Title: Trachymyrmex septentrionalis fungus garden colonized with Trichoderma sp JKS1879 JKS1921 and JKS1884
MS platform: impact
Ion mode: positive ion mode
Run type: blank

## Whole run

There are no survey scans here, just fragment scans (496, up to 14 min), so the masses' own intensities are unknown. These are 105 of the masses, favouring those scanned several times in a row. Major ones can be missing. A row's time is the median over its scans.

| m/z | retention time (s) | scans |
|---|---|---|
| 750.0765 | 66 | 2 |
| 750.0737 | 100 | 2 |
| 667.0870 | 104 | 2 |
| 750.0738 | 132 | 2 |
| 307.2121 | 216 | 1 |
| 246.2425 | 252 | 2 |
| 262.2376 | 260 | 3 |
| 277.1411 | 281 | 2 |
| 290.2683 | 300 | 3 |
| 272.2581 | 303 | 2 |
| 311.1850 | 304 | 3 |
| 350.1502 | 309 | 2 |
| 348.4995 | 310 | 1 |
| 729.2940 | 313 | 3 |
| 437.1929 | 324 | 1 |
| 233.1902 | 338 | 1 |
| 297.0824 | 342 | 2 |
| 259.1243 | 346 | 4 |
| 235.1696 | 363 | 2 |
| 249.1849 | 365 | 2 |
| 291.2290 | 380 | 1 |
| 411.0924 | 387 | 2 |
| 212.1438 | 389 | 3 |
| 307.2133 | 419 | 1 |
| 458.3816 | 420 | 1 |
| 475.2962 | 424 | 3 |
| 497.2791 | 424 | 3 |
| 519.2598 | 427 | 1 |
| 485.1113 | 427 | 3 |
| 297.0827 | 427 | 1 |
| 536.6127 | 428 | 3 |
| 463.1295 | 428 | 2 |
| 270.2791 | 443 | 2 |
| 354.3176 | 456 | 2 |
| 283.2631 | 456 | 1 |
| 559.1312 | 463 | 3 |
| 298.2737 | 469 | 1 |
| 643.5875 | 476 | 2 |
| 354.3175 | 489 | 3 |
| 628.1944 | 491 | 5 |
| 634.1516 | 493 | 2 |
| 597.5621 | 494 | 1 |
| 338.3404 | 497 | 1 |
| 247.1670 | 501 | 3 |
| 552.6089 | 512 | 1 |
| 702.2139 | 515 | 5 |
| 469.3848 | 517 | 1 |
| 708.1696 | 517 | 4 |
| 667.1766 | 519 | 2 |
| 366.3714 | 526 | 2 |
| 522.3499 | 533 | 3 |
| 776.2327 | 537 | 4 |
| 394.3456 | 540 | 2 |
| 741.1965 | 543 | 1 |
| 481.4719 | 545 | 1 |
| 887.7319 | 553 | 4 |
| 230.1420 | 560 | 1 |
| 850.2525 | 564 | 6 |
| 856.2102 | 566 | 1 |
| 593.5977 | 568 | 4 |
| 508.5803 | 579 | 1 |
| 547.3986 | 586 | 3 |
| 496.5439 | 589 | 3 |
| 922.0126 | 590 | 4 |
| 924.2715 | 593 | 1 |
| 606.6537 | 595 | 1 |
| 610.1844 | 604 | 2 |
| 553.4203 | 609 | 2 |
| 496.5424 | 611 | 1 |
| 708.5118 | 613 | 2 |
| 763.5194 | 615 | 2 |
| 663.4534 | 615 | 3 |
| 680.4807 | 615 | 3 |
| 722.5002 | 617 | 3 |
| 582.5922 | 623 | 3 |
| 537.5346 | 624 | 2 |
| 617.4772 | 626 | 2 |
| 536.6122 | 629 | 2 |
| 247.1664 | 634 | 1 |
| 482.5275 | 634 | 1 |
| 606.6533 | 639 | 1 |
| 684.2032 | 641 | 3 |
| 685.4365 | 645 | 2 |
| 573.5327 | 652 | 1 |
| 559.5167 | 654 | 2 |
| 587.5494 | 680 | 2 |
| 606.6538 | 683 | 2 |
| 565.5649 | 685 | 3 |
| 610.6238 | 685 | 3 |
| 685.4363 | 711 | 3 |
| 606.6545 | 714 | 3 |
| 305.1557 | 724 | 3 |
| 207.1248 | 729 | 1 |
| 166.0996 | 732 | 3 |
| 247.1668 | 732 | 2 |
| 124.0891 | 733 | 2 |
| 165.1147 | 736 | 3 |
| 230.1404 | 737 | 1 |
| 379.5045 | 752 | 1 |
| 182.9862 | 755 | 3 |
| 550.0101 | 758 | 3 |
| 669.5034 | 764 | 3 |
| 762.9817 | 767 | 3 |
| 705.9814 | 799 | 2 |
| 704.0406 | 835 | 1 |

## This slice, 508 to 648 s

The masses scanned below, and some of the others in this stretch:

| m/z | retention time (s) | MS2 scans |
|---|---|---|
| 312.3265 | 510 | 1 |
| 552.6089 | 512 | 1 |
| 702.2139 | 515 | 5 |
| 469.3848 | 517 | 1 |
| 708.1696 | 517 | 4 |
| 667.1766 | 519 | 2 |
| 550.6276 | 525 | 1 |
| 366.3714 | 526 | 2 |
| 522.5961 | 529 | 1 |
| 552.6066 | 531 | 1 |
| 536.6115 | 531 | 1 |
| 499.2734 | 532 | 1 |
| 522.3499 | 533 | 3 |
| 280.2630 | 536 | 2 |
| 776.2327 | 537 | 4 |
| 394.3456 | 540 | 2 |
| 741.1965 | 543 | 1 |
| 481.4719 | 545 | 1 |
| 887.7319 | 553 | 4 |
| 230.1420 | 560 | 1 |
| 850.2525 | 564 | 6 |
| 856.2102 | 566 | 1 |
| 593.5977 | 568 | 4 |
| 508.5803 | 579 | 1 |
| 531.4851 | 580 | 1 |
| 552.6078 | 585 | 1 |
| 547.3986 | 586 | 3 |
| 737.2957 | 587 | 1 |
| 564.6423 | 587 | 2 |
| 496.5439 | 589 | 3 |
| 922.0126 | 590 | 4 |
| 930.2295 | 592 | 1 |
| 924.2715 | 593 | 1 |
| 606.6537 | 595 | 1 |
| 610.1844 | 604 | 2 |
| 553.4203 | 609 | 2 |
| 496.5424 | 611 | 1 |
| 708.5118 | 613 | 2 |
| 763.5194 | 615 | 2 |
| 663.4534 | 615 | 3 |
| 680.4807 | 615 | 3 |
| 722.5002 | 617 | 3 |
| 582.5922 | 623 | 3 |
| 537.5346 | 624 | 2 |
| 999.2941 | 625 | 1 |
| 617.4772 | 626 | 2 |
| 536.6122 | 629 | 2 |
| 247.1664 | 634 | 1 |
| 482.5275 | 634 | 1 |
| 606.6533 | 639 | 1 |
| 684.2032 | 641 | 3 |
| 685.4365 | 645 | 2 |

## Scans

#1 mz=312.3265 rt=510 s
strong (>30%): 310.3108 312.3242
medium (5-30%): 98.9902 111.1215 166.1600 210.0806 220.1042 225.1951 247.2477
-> Ranked ion formulas (unconfirmed): C20H42NO+, score 0.46. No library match.

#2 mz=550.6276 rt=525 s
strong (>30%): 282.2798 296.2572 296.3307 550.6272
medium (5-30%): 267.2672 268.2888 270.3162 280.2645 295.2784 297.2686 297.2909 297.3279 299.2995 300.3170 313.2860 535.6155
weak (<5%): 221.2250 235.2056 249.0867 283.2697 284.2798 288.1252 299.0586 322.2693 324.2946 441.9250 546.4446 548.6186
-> Best ion formula, uncertain: C38H80N+.

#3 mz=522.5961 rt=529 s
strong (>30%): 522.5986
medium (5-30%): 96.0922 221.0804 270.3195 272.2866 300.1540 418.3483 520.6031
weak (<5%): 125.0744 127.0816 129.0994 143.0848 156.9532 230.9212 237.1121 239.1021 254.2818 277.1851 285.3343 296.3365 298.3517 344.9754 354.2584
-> Best ion formula, uncertain: C36H76N+.

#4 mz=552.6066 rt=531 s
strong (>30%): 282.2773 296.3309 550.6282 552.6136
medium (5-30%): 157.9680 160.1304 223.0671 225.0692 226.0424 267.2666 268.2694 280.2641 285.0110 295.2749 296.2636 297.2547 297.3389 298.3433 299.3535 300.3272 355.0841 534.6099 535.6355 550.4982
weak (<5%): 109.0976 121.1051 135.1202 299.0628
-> Best ion formula, uncertain: C37H78NO+.

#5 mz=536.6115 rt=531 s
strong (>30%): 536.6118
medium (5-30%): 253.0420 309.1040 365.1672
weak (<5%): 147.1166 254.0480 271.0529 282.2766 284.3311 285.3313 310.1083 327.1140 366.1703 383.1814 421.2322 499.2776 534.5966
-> Ion C37H78N+, likely [M]+ of C37H78N; structure open.

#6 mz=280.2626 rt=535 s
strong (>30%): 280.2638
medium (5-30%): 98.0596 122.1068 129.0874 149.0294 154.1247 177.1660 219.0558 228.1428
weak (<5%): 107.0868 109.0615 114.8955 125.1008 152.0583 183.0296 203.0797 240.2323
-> Small ions: 107.0868 C8H11+. No formula scored well. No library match.

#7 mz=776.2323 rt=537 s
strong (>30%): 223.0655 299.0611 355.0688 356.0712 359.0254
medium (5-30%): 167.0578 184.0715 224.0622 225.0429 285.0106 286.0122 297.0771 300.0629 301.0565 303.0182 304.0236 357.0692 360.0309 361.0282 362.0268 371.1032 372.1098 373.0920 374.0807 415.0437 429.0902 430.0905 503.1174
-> Likely siloxane background ion.

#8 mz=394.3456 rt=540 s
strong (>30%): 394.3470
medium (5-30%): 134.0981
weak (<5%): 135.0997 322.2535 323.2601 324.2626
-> [M+H]+ of C28H43N, probably DODPA, CC(C)(C)CC(C)(C)c1ccc(Nc2ccc(C(C)(C)CC(C)(C)C)cc2)cc1. Likely class: Benzene and substituted derivatives.
Peak assignments:
  m/z 134.0981 C9H12N+
  m/z 322.2535 C23H32N+ (*C(C)(C)c1ccc(Nc2ccc(C(C)(C)CC(C)(C)C)cc2)cc1)
  m/z 323.2601 C23H33N+•
  m/z 394.3470 precursor
Possible structures for C28H43N [M+H]+ (probability):
  DODPA, CC(C)(C)CC(C)(C)c1ccc(Nc2ccc(C(C)(C)CC(C)(C)C)cc2)cc1 (71%)
  CCCCCC(C)(C)c1ccc(Nc2ccc(C(C)(C)CCCCC)cc2)cc1 (12%)
  CCC(C)(C)C(C)(C)c1ccc(Nc2ccc(C(C)(C)C(C)(C)CC)cc2)cc1 (4%)
  none of these (13%)

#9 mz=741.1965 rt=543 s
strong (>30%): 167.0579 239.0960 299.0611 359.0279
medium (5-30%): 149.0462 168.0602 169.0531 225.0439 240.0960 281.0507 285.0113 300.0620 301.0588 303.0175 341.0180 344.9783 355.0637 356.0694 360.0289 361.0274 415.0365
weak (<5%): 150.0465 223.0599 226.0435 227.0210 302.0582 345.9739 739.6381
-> Likely siloxane background ion.

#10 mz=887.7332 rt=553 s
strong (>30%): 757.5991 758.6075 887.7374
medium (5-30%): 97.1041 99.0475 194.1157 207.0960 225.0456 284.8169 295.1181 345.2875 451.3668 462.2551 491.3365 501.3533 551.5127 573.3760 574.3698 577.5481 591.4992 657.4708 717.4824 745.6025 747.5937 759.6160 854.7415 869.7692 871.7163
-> No formula scored well. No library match.

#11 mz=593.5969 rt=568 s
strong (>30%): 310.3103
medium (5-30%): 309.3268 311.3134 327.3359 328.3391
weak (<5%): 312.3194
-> Best ion formula, uncertain: C38H77N2O2+. This spectrum alone may not be enough to confirm it.
Peak assignments:
  m/z 309.3268 C20H41N2+
  m/z 310.3103 C20H40NO+
Possible structures for C38H76N2O2 [M+H]+ (probability):
  CCCCCCCCCCCCCCCCCC(=O)NCCNC(=O)CCCCCCCCCCCCCCCCC (45%)
  N-(2-aminoethyl)-N-octadecanoyloctadecanamide, CCCCCCCCCCCCCCCCCC(=O)N(CCN)C(=O)CCCCCCCCCCCCCCCCC (3%)
  none of these (52%)

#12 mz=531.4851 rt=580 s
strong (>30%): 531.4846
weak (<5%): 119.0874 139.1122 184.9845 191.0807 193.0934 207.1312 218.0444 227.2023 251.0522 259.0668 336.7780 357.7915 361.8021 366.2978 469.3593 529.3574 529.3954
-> Ion formula C32H64N2NaO2+; adduct and structure open. Another ion of the same compound would help confirm this.

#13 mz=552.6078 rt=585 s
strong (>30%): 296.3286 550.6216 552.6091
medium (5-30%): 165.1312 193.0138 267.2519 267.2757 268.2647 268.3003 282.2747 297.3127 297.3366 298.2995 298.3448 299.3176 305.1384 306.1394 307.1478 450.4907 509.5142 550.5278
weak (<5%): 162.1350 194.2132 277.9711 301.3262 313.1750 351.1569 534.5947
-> Best ion formula, uncertain: C37H78NO+. This scan alone may not settle the call.

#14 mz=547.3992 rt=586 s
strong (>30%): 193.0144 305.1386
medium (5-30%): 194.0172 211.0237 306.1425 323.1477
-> Ion C33H55O6+, likely [M+H]+ of C33H54O6; structure open. Likely class: Benzene and substituted derivatives.
Peak assignments:
  m/z 193.0144 C9H5O5+
  m/z 211.0237 C9H7O6+
  m/z 305.1386 C17H21O5+
Possible structures for C33H54O6 [M+H]+ (probability):
  Tris(2-ethylhexyl)trimellitate, CCCCC(CC)COC(=O)c1ccc(C(=O)OCC(CC)CCCC)c(C(=O)OCC(CC)CCCC)c1 (27%)
  trioctyl benzene-1,2,4-tricarboxylate, CCCCCCCCOC(=O)c1ccc(C(=O)OCCCCCCCC)c(C(=O)OCCCCCCCC)c1 (19%)
  tris(6-methylheptyl) benzene-1,2,4-tricarboxylate, CC(C)CCCCCOC(=O)c1ccc(C(=O)OCCCCCC(C)C)c(C(=O)OCCCCCC(C)C)c1 (5%)
  trioctan-2-yl benzene-1,2,4-tricarboxylate, CCCCCCC(C)OC(=O)c1ccc(C(=O)OC(C)CCCCCC)c(C(=O)OC(C)CCCCCC)c1 (4%)
  none of these (45%)

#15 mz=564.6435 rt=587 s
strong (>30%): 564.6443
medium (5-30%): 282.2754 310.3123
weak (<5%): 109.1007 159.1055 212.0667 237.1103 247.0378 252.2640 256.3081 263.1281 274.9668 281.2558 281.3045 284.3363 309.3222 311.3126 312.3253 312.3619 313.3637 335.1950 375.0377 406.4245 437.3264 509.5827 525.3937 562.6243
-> Best ion formula, uncertain: C39H82N+.

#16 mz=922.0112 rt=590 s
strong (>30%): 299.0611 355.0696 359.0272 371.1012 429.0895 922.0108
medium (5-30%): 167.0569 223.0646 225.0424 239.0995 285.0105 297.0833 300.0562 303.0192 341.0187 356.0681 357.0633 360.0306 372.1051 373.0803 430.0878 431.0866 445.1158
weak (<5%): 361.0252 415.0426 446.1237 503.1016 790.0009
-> Likely siloxane background ion.

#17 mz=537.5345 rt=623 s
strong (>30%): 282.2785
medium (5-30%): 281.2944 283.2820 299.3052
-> [M+H]+ of C34H68N2O2; a weak lead is N-[2-(hexadecanoylamino)ethyl]hexadecanamide, CCCCCCCCCCCCCCCC(=O)NCCNC(=O)CCCCCCCCCCCCCCC or something close to it. Likely class: Fatty Acyls.
Peak assignments:
  m/z 282.2785 C18H36NO+
  m/z 299.3052 C18H39N2O+

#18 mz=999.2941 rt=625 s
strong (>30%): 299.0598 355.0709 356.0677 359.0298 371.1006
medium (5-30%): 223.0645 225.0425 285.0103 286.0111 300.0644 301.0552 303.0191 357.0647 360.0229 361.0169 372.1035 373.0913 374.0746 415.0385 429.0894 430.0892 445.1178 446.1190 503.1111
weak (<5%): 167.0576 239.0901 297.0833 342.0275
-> Likely siloxane background ion.

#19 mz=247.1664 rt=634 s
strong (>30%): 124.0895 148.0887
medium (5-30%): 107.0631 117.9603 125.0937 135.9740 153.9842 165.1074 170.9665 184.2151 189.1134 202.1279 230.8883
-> Best ion formula, uncertain: C12H19N6+. This spectrum alone may not be enough to confirm it. Much of the strong signal is not assigned to this ion.

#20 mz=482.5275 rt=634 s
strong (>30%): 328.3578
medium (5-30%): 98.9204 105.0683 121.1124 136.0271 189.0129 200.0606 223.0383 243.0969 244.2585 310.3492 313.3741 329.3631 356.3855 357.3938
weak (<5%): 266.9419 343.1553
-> Ranked ion formulas (unconfirmed): C32H68NO+, score 0.08. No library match.

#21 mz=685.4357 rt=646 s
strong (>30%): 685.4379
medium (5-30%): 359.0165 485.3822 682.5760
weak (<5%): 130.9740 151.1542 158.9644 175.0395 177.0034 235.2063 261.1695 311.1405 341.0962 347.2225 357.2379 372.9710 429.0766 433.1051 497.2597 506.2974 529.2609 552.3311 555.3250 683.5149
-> Likely siloxane background ion. This scan alone may not settle the call.

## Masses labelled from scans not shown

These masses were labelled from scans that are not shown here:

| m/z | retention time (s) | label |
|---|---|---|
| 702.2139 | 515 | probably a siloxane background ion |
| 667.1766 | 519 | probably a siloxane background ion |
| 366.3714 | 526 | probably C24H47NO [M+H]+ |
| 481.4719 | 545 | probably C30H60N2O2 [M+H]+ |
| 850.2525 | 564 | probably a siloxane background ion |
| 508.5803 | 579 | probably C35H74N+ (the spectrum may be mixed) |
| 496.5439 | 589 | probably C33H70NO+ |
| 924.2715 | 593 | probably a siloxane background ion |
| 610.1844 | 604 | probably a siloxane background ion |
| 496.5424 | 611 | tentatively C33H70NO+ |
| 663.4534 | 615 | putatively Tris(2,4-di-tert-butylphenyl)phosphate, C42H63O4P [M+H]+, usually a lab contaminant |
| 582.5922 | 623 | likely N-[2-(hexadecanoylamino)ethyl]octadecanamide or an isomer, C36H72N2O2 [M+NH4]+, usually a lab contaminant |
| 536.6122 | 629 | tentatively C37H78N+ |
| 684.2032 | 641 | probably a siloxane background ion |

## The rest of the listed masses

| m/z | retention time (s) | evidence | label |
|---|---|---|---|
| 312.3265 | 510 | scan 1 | unassigned |
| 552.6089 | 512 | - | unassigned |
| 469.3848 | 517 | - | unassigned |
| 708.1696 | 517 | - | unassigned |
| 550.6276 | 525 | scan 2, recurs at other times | tentatively C38H80N+ (perhaps background, or a peak's tail) |
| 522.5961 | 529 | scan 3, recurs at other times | tentatively C36H76N+ (perhaps background, or a peak's tail) |
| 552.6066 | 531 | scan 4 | tentatively C37H78NO+ |
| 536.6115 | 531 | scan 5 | probably C37H78N [M]+ |
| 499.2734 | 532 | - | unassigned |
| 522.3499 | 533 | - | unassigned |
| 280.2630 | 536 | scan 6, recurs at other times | unassigned (perhaps background, or a peak's tail) |
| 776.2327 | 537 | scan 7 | probably a siloxane background ion |
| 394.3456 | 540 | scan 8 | likely DODPA, C28H43N [M+H]+, usually a lab contaminant |
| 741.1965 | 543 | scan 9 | probably a siloxane background ion |
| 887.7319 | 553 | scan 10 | unassigned |
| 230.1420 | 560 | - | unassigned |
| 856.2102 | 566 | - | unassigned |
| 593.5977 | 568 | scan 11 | tentatively C38H77N2O2+ |
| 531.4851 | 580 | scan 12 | probably C32H64N2NaO2+ |
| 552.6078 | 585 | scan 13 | tentatively C37H78NO+ |
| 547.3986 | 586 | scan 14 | probably C33H54O6 [M+H]+ |
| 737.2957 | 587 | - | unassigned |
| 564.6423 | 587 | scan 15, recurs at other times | tentatively C39H82N+ (perhaps background, or a peak's tail) |
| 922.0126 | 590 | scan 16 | probably a siloxane background ion |
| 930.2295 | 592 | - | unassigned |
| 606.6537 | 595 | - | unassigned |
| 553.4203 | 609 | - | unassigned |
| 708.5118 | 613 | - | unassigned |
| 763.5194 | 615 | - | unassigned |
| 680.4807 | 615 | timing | probably [M+NH4]+ of the molecule that gives 663.4534 (putatively Tris(2,4-di-tert-butylphenyl)phosphate), usually a lab contaminant |
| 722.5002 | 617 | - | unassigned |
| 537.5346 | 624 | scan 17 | tentatively N-[2-(hexadecanoylamino)ethyl]hexadecanamide or an isomer, C34H68N2O2 [M+H]+, usually a lab contaminant |
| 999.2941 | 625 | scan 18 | probably a siloxane background ion |
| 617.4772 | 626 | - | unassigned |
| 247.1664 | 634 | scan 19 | tentatively C12H19N6+ (the spectrum may be mixed) |
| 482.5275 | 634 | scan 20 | unassigned |
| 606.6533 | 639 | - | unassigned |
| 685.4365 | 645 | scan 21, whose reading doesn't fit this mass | unassigned |

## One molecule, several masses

- At 615 s, 2 masses probably come from one molecule, putatively Tris(2,4-di-tert-butylphenyl)phosphate (C42H63O4P), usually a lab contaminant: 663.4534 [M+H]+ and 680.4807 [M+NH4]+.